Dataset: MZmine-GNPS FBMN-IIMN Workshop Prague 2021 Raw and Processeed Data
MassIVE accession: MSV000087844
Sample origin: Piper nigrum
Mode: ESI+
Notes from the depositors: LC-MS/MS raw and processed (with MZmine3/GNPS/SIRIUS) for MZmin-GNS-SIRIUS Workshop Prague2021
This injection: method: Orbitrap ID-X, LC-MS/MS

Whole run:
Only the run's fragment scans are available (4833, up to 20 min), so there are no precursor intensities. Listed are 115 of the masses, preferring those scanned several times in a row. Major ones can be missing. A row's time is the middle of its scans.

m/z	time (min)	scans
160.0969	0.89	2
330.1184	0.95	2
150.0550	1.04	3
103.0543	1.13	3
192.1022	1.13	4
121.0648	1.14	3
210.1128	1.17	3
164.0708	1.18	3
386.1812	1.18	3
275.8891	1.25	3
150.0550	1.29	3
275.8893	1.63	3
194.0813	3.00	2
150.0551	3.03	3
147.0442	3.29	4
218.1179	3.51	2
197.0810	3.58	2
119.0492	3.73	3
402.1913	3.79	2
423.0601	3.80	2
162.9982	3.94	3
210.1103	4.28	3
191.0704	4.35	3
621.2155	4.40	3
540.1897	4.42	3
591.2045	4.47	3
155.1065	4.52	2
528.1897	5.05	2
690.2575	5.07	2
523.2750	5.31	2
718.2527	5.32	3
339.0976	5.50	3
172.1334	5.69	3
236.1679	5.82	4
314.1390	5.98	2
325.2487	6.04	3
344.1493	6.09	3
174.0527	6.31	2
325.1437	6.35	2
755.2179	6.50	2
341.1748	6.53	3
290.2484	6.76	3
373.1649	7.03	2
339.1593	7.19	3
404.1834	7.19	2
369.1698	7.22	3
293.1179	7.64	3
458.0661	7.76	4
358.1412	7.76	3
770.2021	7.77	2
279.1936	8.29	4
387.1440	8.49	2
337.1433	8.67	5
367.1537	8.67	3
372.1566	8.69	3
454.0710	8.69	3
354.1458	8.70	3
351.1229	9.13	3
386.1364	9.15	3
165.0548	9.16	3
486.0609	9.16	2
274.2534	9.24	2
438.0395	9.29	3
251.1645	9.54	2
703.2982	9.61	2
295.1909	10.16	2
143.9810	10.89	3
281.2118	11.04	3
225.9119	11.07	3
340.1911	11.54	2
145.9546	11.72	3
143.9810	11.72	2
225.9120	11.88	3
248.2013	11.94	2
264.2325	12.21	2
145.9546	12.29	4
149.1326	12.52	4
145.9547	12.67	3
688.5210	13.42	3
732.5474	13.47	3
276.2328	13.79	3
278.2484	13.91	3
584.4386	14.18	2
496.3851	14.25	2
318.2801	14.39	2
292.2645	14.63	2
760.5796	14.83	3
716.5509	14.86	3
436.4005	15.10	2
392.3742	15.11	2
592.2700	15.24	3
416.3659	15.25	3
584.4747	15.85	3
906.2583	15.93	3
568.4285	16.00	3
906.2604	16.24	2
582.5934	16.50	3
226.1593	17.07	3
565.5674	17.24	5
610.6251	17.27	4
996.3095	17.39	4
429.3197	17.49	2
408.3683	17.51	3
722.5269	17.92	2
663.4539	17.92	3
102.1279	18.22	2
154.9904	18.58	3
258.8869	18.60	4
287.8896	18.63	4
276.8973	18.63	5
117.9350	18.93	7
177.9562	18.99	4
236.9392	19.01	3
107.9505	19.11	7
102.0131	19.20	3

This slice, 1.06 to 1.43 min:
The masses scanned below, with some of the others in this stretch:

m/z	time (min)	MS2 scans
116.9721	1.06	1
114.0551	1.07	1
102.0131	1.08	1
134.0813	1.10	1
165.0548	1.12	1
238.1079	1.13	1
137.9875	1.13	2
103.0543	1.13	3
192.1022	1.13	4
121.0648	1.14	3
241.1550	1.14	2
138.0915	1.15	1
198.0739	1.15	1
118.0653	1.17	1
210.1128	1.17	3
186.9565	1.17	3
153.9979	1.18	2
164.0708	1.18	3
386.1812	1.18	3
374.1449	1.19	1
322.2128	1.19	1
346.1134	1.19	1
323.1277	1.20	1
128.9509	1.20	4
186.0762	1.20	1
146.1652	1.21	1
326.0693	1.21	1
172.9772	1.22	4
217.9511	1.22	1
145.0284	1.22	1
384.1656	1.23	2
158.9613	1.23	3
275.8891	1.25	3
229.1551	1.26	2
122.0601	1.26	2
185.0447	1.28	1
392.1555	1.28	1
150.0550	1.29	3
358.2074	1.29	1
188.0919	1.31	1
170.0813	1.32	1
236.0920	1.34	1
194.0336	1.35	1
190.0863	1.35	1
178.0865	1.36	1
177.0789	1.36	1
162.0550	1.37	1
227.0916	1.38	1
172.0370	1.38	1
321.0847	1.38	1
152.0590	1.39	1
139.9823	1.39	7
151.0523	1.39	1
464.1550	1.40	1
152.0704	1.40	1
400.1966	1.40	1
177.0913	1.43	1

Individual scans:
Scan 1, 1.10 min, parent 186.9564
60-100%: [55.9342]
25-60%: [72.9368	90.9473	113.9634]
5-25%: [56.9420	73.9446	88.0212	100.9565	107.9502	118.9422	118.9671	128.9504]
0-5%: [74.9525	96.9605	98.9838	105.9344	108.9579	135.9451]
Likely inorganic or metal-containing ion. Estimated probability 0.80.

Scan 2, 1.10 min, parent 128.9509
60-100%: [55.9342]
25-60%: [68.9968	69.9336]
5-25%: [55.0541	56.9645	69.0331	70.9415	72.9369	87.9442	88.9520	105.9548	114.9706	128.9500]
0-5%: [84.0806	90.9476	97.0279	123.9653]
Likely inorganic or metal-containing ion. Estimated probability 0.80.

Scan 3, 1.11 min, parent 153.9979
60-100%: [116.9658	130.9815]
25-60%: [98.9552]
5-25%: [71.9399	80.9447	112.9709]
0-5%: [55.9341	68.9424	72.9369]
Likely inorganic or metal-containing ion. Estimated probability 0.80.

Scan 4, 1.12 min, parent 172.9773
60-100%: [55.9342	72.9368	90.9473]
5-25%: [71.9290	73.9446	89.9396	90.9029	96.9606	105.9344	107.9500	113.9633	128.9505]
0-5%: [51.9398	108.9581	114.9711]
Likely inorganic or metal-containing ion. Estimated probability 0.80.

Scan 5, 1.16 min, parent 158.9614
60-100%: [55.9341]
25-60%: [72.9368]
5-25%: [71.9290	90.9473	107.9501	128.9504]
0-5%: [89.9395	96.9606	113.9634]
Likely salt cluster ion. Estimated probability 0.80.

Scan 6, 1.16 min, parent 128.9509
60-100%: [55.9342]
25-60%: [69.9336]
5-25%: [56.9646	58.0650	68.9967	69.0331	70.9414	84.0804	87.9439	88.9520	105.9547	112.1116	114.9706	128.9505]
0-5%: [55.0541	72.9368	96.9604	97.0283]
Likely inorganic or metal-containing ion. Estimated probability 0.80.

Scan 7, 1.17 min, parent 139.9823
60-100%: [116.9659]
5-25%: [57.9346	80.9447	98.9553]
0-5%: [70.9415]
Likely inorganic or metal-containing ion. Estimated probability 0.80.

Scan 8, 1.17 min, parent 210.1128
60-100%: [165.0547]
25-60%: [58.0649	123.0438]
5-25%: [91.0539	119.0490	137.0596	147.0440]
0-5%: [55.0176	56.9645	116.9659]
Ion C11H16NO3+, likely [M+H]+ of C11H15NO3; structure open. Estimated probability 0.93.
Assigned peaks:
- m/z 58.0649 C3H8N+
- m/z 91.0539 C7H7+
- m/z 119.0490 C8H7O+ loss of C3H9NO2
- m/z 123.0438 C7H7O2+ loss of C4H9NO
- m/z 137.0596 C8H9O2+ loss of C3H7NO
- m/z 147.0440 C9H7O2+
- m/z 165.0547 C9H9O3+ loss of C2H7N

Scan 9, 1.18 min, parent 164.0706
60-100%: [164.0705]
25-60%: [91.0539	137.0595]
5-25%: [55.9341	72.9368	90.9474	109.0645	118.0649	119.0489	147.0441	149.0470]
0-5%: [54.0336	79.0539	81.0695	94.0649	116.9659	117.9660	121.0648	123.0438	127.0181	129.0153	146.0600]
The ion is C9H10NO2+. Estimated probability 0.99.
Assigned peaks:
- m/z 54.0336 C3H4N+
- m/z 79.0539 C6H7+ loss of C3H3NO2
- m/z 81.0695 C6H9+ loss of C3HNO2
- m/z 91.0539 C7H7+ loss of C2H3NO2
- m/z 94.0649 C6H8N+ loss of C3H2O2
- m/z 109.0645 C7H9O+ loss of C2HNO
- m/z 118.0649 C8H8N+ loss of CH2O2
- m/z 119.0489 C8H7O+ loss of CH3NO
- m/z 121.0648 C8H9O+ loss of HNCO
- m/z 123.0438 C7H7O2+ loss of C2H3N
- m/z 137.0595 C8H9O2+ loss of HCN
- m/z 146.0600 C9H8NO+ loss of H2O
- m/z 147.0441 C9H7O2+ loss of NH3
- m/z 149.0470 C8H7NO2+•
- m/z 164.0705 C9H10NO2+ (precursor)

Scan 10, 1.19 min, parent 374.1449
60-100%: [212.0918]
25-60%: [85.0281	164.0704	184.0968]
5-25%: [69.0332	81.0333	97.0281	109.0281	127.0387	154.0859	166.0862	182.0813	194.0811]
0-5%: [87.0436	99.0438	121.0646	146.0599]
The ion is C16H24NO9+. Estimated probability 1.00.
Assigned peaks:
- m/z 69.0332 C4H5O+
- m/z 81.0333 C5H5O+
- m/z 85.0281 C4H5O2+
- m/z 97.0281 C5H5O2+
- m/z 109.0281 C6H5O2+
- m/z 127.0387 C6H7O3+
- m/z 154.0859 C8H12NO2+
- m/z 164.0704 C9H10NO2+
- m/z 166.0862 C9H12NO2+
- m/z 182.0813 C9H12NO3+
- m/z 184.0968 C9H14NO3+
- m/z 194.0811 C10H12NO3+
- m/z 212.0918 C10H14NO4+

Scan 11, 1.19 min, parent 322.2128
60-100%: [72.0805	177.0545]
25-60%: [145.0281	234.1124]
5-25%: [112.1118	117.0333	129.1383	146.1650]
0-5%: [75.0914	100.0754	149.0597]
Ion C17H28N3O3+, likely [M+H]+ of C17H27N3O3; structure open. Estimated probability 0.96.
Assigned peaks:
- m/z 72.0805 C4H10N+
- m/z 75.0914 C3H11N2+
- m/z 112.1118 C7H14N+
- m/z 117.0333 C8H5O+
- m/z 129.1383 C7H17N2+
- m/z 145.0281 C9H5O2+
- m/z 146.1650 C7H20N3+
- m/z 177.0545 C10H9O3+
- m/z 234.1124 C13H16NO3+ loss of C4H12N2
Chance of each structure for C17H27N3O3 [M+H]+:
- COc1cc(C=CC(=O)NCCCNCCCCN)ccc1O (in silico), p=0.18
- COc1cc(C=CC(=O)NCCCCNCCCN)ccc1O, p=0.16
- none of these, p=0.66

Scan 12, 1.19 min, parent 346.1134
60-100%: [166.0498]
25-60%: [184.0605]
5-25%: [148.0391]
The ion is C14H20NO9+. Estimated probability 1.00.
Assigned peaks:
- m/z 148.0391 C8H6NO2+
- m/z 166.0498 C8H8NO3+
- m/z 184.0605 C8H10NO4+

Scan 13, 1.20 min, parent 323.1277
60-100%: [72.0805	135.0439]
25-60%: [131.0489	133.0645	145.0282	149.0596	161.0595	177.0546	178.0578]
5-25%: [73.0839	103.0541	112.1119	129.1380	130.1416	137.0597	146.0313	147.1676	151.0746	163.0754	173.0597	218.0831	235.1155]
Ion C20H19O4+, likely [M+H]+ of C20H18O4; structure open. Estimated probability 0.80.
Assigned peaks:
- m/z 103.0541 C8H7+
- m/z 131.0489 C9H7O+
- m/z 133.0645 C9H9O+
- m/z 135.0439 C8H7O2+
- m/z 137.0597 C8H9O2+
- m/z 145.0282 C9H5O2+
- m/z 149.0596 C9H9O2+
- m/z 151.0746 C9H11O2+
- m/z 161.0595 C10H9O2+
- m/z 163.0754 C10H11O2+
- m/z 173.0597 C11H9O2+
- m/z 177.0546 C10H9O3+

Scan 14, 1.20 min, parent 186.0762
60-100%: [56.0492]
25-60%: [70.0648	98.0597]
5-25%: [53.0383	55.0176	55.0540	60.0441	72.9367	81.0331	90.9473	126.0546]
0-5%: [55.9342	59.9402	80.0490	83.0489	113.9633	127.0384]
The ion is C8H12NO4+. Estimated probability 1.00.
Assigned peaks:
- m/z 53.0383 C4H5+
- m/z 55.0176 C3H3O+
- m/z 55.0540 C4H7+
- m/z 56.0492 C3H6N+
- m/z 60.0441 C2H6NO+
- m/z 70.0648 C4H8N+
- m/z 80.0490 C5H6N+
- m/z 81.0331 C5H5O+
- m/z 98.0597 C5H8NO+ loss of C3H4O3
- m/z 126.0546 C6H8NO2+ loss of C2H4O2
- m/z 127.0384 C6H7O3+ loss of C2H5NO
Chance of each structure for C8H13NO5 [M+H-H2O]+:
- N2-Acetyl-aminoadipate, CC(=O)NC(CCCC(=O)O)C(=O)O, p=0.15
- none of these, p=0.85

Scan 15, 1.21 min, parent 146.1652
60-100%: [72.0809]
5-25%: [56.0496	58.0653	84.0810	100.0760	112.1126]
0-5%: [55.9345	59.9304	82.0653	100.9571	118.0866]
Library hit: spermidine; C7H19N3; [M+H]+; NCCCCNCCCN.
Assigned peaks:
- m/z 58.0653 C3H8N+ loss of C4H12N2
- m/z 72.0809 C4H10N+ (*CCCCN)

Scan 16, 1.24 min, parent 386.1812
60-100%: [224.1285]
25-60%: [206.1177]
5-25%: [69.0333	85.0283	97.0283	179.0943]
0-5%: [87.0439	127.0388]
Ion C18H28NO8+, likely [M+H]+ of C18H27NO8; structure open. Estimated probability 0.96.
Assigned peaks:
- m/z 69.0333 C4H5O+
- m/z 85.0283 C4H5O2+
- m/z 97.0283 C5H5O2+
- m/z 127.0388 C6H7O3+
- m/z 206.1177 C12H16NO2+
- m/z 224.1285 C12H18NO3+

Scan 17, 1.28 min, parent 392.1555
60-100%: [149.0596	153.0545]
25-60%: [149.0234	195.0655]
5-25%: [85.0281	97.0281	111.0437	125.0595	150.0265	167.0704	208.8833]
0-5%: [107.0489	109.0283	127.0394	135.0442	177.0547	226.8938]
Ion C16H26NO10+, likely [M+NH4]+ of C16H22O10; structure open. Estimated probability 0.97.
Assigned peaks:
- m/z 85.0281 C4H5O2+
- m/z 97.0281 C5H5O2+
- m/z 109.0283 C6H5O2+
- m/z 111.0437 C6H7O2+
- m/z 125.0595 C7H9O2+
- m/z 135.0442 C8H7O2+
- m/z 149.0234 C8H5O3+
- m/z 149.0596 C9H9O2+
- m/z 153.0545 C8H9O3+
- m/z 167.0704 C9H11O3+
- m/z 177.0547 C10H9O3+
- m/z 195.0655 C10H11O4+

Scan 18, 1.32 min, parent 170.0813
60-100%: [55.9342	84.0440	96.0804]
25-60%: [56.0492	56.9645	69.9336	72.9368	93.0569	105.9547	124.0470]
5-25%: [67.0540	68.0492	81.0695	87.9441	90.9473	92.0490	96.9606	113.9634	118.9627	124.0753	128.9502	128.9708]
The ion is C8H12NO3+. Estimated probability 0.99.
Assigned peaks:
- m/z 56.0492 C3H6N+
- m/z 67.0540 C5H7+
- m/z 68.0492 C4H6N+
- m/z 81.0695 C6H9+ loss of C2H3NO3
- m/z 84.0440 C4H6NO+ loss of C4H6O2
- m/z 92.0490 C6H6N+ loss of C2H6O3
- m/z 93.0569 C6H7N+•
- m/z 96.0804 C6H10N+ loss of C2H2O3
- m/z 124.0753 C7H10NO+ loss of CH2O2
Chance of each structure for C8H11NO3 [M+H]+:
- prop-2-enyl (2S)-5-oxopyrrolidine-2-carboxylate, C=CCOC(=O)C1CCC(=O)N1, p=0.10
- 1-cyclopropyl-5-oxopyrrolidine-2-carboxylic acid, O=C(O)C1CCC(=O)N1C1CC1, p=0.08
- none of these, p=0.82

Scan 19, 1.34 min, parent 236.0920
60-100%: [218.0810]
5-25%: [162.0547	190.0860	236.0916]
Ion C12H14NO4+, likely [M+H]+ of C12H13NO4; structure open. Estimated probability 0.79.
Assigned peaks:
- m/z 162.0547 C9H8NO2+ loss of C3H6O2
- m/z 190.0860 C11H12NO2+ loss of CH2O2
- m/z 218.0810 C12H12NO3+ loss of H2O
- m/z 236.0916 C12H14NO4+ (precursor)

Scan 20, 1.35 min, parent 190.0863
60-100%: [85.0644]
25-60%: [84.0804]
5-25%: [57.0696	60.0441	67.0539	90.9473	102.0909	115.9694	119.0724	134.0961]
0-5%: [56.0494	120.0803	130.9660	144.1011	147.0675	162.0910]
Ion formula probably C11H12NO2+. Possibly formed in the source. Estimated probability 0.82.
Assigned peaks:
- m/z 60.0441 C2H6NO+
- m/z 67.0539 C5H7+
- m/z 85.0644 C5H9O+
- m/z 119.0724 C8H9N+•
- m/z 134.0961 C9H12N+ loss of C2O2

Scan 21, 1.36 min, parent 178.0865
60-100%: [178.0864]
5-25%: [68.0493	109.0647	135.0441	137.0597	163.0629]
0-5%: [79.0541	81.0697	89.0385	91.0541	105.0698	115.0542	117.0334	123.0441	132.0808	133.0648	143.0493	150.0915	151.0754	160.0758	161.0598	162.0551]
The ion is C10H12NO2+. Estimated probability 1.00.
Assigned peaks:
- m/z 68.0493 C4H6N+
- m/z 79.0541 C6H7+ loss of C4H5NO2
- m/z 81.0697 C6H9+ loss of C4H3NO2
- m/z 89.0385 C7H5+ loss of C3H7NO2
- m/z 91.0541 C7H7+ loss of C3H5NO2
- m/z 105.0698 C8H9+ loss of C2H3NO2
- m/z 109.0647 C7H9O+ loss of C3H3NO
- m/z 115.0542 C9H7+ loss of CH5NO2
- m/z 117.0334 C8H5O+ loss of C2H7NO
- m/z 123.0441 C7H7O2+ loss of C3H5N
- m/z 132.0808 C9H10N+ loss of CH2O2
- m/z 133.0648 C9H9O+ loss of CH3NO
- m/z 135.0441 C8H7O2+ loss of C2H5N
- m/z 137.0597 C8H9O2+ loss of C2H3N
- m/z 143.0493 C10H7O+ loss of H2O + NH3
- m/z 150.0915 C9H12NO+ loss of CO
- m/z 151.0754 C9H11O2+ loss of HCN
- m/z 160.0758 C10H10NO+ loss of H2O
- m/z 161.0598 C10H9O2+ loss of NH3
- m/z 162.0551 C9H8NO2+ loss of CH4
- m/z 163.0629 C9H9NO2+•
- m/z 178.0864 C10H12NO2+ (precursor)

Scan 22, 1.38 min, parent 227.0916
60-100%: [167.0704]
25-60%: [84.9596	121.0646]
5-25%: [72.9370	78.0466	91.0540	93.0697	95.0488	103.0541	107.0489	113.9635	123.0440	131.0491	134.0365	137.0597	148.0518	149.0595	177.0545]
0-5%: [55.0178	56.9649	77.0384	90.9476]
Ion C11H15O5+, likely [M+H]+ of C11H14O5; structure open. Estimated probability 0.97.
Assigned peaks:
- m/z 55.0178 C3H3O+
- m/z 77.0384 C6H5+
- m/z 91.0540 C7H7+
- m/z 93.0697 C7H9+
- m/z 95.0488 C6H7O+
- m/z 103.0541 C8H7+
- m/z 107.0489 C7H7O+
- m/z 121.0646 C8H9O+
- m/z 123.0440 C7H7O2+
- m/z 131.0491 C9H7O+
- m/z 137.0597 C8H9O2+ loss of C3H6O3
- m/z 149.0595 C9H9O2+ loss of C2H6O3
- m/z 167.0704 C9H11O3+ loss of C2H4O2
- m/z 177.0545 C10H9O3+

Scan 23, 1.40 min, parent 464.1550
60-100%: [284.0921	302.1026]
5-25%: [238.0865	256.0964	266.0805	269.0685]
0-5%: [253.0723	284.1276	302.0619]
The ion is C22H26NO10+. Estimated probability 0.94.
Assigned peaks:
- m/z 238.0865 C15H12NO2+
- m/z 256.0964 C15H14NO3+
- m/z 266.0805 C16H12NO3+
- m/z 269.0685 C15H11NO4+•
- m/z 284.0921 C16H14NO4+
- m/z 284.1276 C17H18NO3+
- m/z 302.1026 C16H16NO5+

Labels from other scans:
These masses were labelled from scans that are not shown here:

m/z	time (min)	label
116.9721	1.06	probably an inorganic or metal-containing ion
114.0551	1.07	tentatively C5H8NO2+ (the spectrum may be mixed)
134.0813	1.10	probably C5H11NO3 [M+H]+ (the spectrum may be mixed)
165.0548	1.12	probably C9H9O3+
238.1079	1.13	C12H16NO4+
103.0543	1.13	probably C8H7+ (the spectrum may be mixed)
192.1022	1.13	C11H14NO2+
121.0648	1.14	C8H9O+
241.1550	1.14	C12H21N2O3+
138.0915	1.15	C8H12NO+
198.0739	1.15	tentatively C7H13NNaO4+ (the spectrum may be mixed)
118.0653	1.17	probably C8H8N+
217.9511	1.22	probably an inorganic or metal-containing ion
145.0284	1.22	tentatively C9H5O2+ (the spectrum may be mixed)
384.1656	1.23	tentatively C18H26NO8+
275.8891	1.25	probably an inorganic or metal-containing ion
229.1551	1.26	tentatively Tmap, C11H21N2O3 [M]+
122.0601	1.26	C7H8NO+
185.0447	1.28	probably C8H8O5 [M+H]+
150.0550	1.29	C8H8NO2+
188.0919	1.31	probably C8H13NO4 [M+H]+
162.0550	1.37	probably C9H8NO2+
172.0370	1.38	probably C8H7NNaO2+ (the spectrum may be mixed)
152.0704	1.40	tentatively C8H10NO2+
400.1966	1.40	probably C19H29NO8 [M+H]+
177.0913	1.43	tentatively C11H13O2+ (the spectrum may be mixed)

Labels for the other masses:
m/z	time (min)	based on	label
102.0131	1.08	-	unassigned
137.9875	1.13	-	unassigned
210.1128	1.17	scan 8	probably C11H15NO3 [M+H]+
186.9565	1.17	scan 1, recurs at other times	probably an inorganic or metal-containing ion (perhaps background, or a peak's tail)
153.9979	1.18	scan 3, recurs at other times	probably an inorganic or metal-containing ion (perhaps background, or a peak's tail)
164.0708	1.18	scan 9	C9H10NO2+
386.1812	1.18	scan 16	probably C18H27NO8 [M+H]+
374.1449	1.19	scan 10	C16H24NO9+
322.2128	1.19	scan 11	probably C17H27N3O3 [M+H]+
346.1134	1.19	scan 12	C14H20NO9+
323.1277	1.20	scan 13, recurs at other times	probably C20H18O4 [M+H]+ (perhaps background, or a peak's tail)
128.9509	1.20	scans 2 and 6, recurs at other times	probably an inorganic or metal-containing ion (perhaps background, or a peak's tail)
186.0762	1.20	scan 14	C8H12NO4+
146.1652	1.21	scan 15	putatively spermidine, C7H19N3 [M+H]+
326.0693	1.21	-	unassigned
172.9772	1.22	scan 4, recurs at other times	probably an inorganic or metal-containing ion (perhaps background, or a peak's tail)
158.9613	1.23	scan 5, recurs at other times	probably a salt cluster ion (perhaps background, or a peak's tail)
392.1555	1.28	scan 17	probably C16H22O10 [M+NH4]+
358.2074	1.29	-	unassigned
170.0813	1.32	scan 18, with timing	probably [M+H-H2O]+ of the molecule that gives 188.0919 (C8H13NO4)
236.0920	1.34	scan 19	probably C12H13NO4 [M+H]+
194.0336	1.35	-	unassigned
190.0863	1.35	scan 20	tentatively C11H12NO2+
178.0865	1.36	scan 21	C10H12NO2+
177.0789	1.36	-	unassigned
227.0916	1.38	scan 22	probably C11H14O5 [M+H]+
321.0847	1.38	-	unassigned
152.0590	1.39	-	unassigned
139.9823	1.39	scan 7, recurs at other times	probably an inorganic or metal-containing ion (perhaps background, or a peak's tail)
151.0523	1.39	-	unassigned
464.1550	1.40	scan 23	C22H26NO10+

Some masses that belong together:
- At 1.31 min, 2 masses probably come from one molecule, C8H13NO4: 188.0919 [M+H]+ and 170.0813 [M+H-H2O]+.